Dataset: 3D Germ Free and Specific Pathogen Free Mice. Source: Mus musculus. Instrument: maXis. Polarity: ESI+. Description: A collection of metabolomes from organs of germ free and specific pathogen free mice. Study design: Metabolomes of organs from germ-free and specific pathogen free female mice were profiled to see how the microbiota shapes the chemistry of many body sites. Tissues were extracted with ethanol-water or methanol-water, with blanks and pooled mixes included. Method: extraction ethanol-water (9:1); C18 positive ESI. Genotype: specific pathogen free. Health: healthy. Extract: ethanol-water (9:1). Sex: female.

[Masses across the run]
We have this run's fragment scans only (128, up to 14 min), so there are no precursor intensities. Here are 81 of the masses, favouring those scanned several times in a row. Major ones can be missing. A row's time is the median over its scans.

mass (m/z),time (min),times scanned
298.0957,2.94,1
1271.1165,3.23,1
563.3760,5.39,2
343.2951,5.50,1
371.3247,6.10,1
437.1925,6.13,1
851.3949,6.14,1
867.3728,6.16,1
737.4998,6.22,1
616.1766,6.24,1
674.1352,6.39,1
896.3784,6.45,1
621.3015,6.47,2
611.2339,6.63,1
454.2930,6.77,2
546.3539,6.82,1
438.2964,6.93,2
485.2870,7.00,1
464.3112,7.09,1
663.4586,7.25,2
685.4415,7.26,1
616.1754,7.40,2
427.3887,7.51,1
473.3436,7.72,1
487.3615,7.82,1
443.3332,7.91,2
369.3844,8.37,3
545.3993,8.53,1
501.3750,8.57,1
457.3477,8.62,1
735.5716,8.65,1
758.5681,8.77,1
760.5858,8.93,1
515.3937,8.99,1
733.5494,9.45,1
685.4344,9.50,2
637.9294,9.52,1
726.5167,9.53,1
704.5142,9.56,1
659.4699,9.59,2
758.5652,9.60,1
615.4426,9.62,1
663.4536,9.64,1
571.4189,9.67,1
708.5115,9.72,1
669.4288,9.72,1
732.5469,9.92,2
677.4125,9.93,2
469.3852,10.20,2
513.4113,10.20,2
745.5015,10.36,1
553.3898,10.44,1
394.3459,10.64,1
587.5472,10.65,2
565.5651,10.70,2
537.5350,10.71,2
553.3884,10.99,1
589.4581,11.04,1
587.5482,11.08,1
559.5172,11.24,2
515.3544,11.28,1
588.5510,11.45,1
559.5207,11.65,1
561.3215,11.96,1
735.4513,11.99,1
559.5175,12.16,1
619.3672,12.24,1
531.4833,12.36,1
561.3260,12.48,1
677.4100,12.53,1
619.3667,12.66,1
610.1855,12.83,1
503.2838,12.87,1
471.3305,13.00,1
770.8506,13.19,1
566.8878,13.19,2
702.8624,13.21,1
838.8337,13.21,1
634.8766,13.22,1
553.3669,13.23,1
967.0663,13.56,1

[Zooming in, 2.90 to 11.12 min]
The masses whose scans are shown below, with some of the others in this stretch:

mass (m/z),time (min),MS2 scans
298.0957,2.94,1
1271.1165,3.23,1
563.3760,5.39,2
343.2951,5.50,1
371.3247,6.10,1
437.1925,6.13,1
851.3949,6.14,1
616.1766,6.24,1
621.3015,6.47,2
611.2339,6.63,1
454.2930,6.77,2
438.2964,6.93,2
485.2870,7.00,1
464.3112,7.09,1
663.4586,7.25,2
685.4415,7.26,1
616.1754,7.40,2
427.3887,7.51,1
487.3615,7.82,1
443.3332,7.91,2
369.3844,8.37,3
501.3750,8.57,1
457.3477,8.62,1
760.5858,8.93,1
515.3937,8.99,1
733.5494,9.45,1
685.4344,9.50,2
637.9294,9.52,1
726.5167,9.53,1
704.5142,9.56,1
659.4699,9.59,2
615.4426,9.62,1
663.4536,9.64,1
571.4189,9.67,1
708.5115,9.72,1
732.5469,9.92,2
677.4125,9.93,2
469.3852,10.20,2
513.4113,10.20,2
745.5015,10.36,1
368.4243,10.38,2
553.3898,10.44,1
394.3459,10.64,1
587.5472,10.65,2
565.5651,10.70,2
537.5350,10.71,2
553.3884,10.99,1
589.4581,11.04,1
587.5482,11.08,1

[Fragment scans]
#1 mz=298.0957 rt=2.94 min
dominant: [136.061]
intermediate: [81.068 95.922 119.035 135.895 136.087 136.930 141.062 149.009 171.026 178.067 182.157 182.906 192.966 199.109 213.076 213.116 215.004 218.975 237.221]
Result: Ion formula C11H16N5O3S+; adduct and structure open. A better scan would help confirm this.

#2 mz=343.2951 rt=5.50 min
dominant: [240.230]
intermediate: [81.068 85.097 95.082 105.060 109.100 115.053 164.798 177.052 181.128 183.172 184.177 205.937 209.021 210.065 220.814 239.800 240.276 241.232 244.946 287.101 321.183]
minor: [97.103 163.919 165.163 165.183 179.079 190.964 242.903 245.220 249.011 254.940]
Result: Ion formula C19H39N2O3+; adduct and structure open.

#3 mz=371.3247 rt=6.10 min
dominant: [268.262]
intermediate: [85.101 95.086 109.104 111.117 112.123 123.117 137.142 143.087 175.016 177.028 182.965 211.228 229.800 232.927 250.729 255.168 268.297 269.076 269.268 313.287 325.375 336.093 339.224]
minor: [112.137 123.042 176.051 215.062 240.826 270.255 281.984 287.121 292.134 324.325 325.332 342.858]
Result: Tentative composition C21H43N2O3+.
Peak formulas, by exact mass: 85.101 C6H13+; 95.086 C7H11+; 111.117 C8H15+; 123.117 C9H15+; 268.262 C17H34NO+ (loss of C4H9NO2)

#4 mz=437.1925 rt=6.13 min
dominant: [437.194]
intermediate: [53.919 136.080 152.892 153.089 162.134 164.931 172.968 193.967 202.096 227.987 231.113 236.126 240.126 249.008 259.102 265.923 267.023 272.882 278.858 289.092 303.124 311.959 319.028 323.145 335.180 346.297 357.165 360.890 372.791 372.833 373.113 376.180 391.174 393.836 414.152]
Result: Tentative composition C24H30NaO6+. A better scan would help confirm this.

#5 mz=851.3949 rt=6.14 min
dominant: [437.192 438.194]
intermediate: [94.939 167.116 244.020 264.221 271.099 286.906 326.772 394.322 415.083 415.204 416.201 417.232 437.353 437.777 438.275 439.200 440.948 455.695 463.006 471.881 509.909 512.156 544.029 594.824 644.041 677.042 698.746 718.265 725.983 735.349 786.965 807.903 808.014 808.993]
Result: Tentative composition C48H60NaO12+. A better scan would help confirm this.
Peak formulas, by exact mass: 417.232 C17H37O11+; 438.194 C31H27NaO+•

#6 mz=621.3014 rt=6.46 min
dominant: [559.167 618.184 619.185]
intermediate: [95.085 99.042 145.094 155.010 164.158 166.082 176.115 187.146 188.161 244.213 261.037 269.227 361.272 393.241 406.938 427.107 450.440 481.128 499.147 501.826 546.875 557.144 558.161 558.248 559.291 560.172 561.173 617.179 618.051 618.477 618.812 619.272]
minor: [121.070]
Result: Tentative composition C34H46NaO9+. A better scan would help confirm this. Some main peaks are unassigned, so the spectrum may be mixed.

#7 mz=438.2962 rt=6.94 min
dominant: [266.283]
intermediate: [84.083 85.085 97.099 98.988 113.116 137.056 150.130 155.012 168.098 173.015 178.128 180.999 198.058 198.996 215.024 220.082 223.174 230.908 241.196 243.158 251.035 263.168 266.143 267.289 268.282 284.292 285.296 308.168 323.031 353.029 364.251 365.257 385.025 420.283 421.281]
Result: A weak lead: LPE O-16:1, C21H44NO6P, [M+H]+.

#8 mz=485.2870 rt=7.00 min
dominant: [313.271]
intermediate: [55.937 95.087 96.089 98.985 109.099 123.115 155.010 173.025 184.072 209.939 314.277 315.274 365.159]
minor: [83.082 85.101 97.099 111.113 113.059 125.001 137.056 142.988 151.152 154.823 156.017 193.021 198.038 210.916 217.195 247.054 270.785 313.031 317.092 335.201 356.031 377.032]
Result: Ion formula C22H46O9P+; adduct and structure open.

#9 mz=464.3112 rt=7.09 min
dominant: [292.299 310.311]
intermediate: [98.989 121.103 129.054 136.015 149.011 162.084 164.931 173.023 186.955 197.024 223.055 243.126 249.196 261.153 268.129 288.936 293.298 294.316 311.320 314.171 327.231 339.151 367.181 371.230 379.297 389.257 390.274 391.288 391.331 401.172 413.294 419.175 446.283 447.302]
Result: Ion formula C23H47NO6P+; adduct and structure open. A better scan would help confirm this.

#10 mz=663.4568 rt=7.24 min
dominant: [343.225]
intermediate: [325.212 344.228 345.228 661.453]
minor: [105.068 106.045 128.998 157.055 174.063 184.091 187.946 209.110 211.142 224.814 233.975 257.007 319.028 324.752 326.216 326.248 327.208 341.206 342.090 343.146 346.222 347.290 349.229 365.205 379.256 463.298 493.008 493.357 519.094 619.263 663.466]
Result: Tentative composition C40H64NaO6+. A better scan would help confirm this.
Peak formulas, by exact mass: 325.212 C20H30NaO2+; 663.466 precursor

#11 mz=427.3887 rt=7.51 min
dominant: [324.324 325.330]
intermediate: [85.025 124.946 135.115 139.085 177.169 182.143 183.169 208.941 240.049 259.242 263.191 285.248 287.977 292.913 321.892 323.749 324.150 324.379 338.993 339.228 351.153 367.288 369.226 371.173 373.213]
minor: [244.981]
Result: Ion formula C25H51N2O3+; adduct and structure open. A better scan would help confirm this.

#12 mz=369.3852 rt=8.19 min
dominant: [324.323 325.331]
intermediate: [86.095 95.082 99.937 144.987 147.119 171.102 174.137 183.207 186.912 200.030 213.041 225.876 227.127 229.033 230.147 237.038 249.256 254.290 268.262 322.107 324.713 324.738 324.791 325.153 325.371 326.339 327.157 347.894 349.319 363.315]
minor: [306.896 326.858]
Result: Tentative composition C23H49N2O+. A better scan would help confirm this.

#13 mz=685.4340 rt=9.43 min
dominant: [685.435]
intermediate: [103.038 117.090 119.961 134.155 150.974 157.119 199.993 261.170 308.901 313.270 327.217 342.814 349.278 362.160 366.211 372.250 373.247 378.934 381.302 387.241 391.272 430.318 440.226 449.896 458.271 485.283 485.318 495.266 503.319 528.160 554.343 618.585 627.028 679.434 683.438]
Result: Ion formula C42H63NaO4P+; adduct and structure open. This ion alone may not settle the call.

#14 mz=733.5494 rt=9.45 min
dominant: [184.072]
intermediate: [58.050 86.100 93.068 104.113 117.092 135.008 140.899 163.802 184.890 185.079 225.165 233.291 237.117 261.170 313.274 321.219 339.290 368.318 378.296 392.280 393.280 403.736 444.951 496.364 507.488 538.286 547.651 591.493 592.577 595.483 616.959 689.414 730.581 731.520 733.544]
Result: Tentative composition C39H78N2O8P+.

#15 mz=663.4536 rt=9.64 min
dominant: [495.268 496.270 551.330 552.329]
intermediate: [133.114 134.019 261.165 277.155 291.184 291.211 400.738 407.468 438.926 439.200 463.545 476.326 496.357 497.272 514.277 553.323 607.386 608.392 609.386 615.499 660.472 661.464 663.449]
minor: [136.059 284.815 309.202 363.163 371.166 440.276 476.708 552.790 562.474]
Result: [M+H]+ of C42H63O4P, probably Tris(2,4-di-tert-butylphenyl)phosphate, CC(C)(C)c1ccc(OP(=O)(Oc2ccc(C(C)(C)C)cc2C(C)(C)C)Oc2ccc(C(C)(C)C)cc2C(C)(C)C)c(C(C)(C)C)c1. Likely class: Organic phosphoric acids and derivatives.
Candidates for C42H63O4P [M+H]+, with the chance of each: 0.79 Tris(2,4-di-tert-butylphenyl)phosphate, CC(C)(C)c1ccc(OP(=O)(Oc2ccc(C(C)(C)C)cc2C(C)(C)C)Oc2ccc(C(C)(C)C)cc2C(C)(C)C)c(C(C)(C)C)c1; 0.21 something else
Peak formulas, by exact mass: 277.155 C13H26O4P+; 291.211 C22H27+; 495.268 C30H40O4P+ (loss of C12H24); 551.330 C34H48O4P+ (loss of C8H16); 663.449 precursor

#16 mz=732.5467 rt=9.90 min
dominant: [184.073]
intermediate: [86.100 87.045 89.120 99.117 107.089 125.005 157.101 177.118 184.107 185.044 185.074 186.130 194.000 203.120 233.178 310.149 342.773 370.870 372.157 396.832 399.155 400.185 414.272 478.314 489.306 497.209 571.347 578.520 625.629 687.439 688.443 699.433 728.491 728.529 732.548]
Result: Small ions: 157.101 C12H13+, 99.117 C7H15+, 87.045 C4H7O2+.

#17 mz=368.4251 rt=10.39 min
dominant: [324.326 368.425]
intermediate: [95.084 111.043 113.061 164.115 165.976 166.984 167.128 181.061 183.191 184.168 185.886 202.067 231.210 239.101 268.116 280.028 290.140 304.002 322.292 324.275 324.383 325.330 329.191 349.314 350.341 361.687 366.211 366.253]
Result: Tentative composition C25H54N+. A better scan would help confirm this. Some main peaks are unassigned, so the spectrum may be mixed.

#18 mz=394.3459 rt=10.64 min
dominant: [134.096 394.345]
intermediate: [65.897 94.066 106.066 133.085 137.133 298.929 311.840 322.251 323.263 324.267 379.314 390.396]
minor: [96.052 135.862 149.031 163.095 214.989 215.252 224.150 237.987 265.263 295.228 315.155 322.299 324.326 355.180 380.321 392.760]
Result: C28H44N+; most likely C28H43N as [M+H]+. No structure assigned.

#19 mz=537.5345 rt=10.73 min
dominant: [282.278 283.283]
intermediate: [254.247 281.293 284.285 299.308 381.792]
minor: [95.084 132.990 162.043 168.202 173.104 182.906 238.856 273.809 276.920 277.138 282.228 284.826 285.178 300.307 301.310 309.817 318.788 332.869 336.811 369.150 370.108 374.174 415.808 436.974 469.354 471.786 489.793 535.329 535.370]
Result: Tentative composition C34H69N2O2+. A better scan would help confirm this.
Candidates for C34H68N2O2 [M+H]+, with the chance of each: 0.27 N-[2-(hexadecanoylamino)ethyl]hexadecanamide, CCCCCCCCCCCCCCCC(=O)NCCNC(=O)CCCCCCCCCCCCCCC; 0.05 2-hexyl-N-[2-(2-hexyldecanoylamino)ethyl]decanamide, CCCCCCCCC(CCCCCC)C(=O)NCCNC(=O)C(CCCCCC)CCCCCCCC; 0.68 something else
Peak formulas, by exact mass: 254.247 C16H32NO+; 281.293 C18H37N2+; 282.278 C18H36NO+

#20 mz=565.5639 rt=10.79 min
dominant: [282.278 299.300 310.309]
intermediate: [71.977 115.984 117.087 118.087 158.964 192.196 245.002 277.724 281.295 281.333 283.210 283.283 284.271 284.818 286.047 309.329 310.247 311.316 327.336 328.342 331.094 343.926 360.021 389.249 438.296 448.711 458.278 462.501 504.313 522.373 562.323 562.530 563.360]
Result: [M+H]+ of C36H72N2O2; a weak lead is N-[2-(hexadecanoylamino)ethyl]octadecanamide, CCCCCCCCCCCCCCCCCC(=O)NCCNC(=O)CCCCCCCCCCCCCCC or something close to it. A better scan would help confirm this.
Peak formulas, by exact mass: 281.295 C18H37N2+; 282.278 C18H36NO+; 310.309 C20H40NO+; 327.336 C20H43N2O+; 462.501 C32H64N+ (loss of C4H9NO2)

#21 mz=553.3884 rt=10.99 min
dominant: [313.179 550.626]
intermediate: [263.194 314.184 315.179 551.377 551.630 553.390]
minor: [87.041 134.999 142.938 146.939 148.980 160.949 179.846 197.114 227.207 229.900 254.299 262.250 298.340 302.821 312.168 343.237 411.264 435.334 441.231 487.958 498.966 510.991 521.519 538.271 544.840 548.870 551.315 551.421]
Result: Tentative composition C33H54NaO5+. A better scan would help confirm this.

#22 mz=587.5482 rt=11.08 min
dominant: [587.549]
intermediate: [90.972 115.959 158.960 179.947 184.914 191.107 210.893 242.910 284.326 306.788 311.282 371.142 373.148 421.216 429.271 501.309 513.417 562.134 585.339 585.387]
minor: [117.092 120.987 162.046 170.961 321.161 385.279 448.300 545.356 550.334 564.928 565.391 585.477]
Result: Tentative composition C36H72N2NaO2+. This ion alone may not settle the call.

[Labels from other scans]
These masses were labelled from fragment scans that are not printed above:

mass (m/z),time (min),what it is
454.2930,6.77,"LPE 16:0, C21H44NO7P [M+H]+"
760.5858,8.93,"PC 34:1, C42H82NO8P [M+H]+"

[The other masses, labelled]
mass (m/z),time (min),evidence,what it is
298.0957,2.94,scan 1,probably C11H16N5O3S+
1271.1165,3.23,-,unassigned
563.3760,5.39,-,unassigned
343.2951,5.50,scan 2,probably C19H39N2O3+
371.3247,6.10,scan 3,tentatively C21H43N2O3+
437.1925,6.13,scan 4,tentatively C24H30NaO6+
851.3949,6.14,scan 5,tentatively C48H60NaO12+
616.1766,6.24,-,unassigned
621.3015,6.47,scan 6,tentatively C34H46NaO9+ (the spectrum may be mixed)
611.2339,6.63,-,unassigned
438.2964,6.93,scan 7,"tentatively LPE O-16:1, C21H44NO6P [M+H]+"
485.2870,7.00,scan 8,probably C22H46O9P+
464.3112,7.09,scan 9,probably C23H47NO6P+
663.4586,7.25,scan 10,tentatively C40H64NaO6+
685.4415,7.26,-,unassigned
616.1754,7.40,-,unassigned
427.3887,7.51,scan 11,probably C25H51N2O3+
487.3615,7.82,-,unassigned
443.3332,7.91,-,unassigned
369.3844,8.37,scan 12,tentatively C23H49N2O+
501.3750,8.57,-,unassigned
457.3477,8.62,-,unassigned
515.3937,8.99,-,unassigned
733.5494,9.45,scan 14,tentatively C39H78N2O8P+
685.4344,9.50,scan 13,probably C42H63NaO4P+
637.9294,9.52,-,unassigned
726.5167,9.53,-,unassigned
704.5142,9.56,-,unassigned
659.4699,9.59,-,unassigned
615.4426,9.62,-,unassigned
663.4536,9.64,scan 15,"likely Tris(2,4-di-tert-butylphenyl)phosphate, C42H63O4P [M+H]+, usually a lab contaminant"
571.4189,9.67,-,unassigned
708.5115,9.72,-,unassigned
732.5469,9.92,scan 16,unassigned
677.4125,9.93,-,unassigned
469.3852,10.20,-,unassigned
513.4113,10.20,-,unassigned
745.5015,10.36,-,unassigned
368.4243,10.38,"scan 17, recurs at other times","tentatively C25H54N+ (the spectrum may be mixed) (perhaps background, or a peak's tail)"
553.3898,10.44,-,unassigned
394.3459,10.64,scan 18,probably C28H43N [M+H]+
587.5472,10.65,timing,"probably [M+Na]+ of the molecule that gives 565.5651 (tentatively N-[2-(hexadecanoylamino)ethyl]octadecanamide or an isomer), usually a lab contaminant"
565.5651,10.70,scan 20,"tentatively N-[2-(hexadecanoylamino)ethyl]octadecanamide or an isomer, C36H72N2O2 [M+H]+, usually a lab contaminant"
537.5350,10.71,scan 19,tentatively C34H69N2O2+
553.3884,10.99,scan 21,tentatively C33H54NaO5+
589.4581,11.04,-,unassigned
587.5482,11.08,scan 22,tentatively C36H72N2NaO2+

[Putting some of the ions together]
- At 10.70 min, 2 masses probably come from one molecule, tentatively N-[2-(hexadecanoylamino)ethyl]octadecanamide or an isomer (C36H72N2O2), usually a lab contaminant: 565.5651 [M+H]+ and 587.5472 [M+Na]+.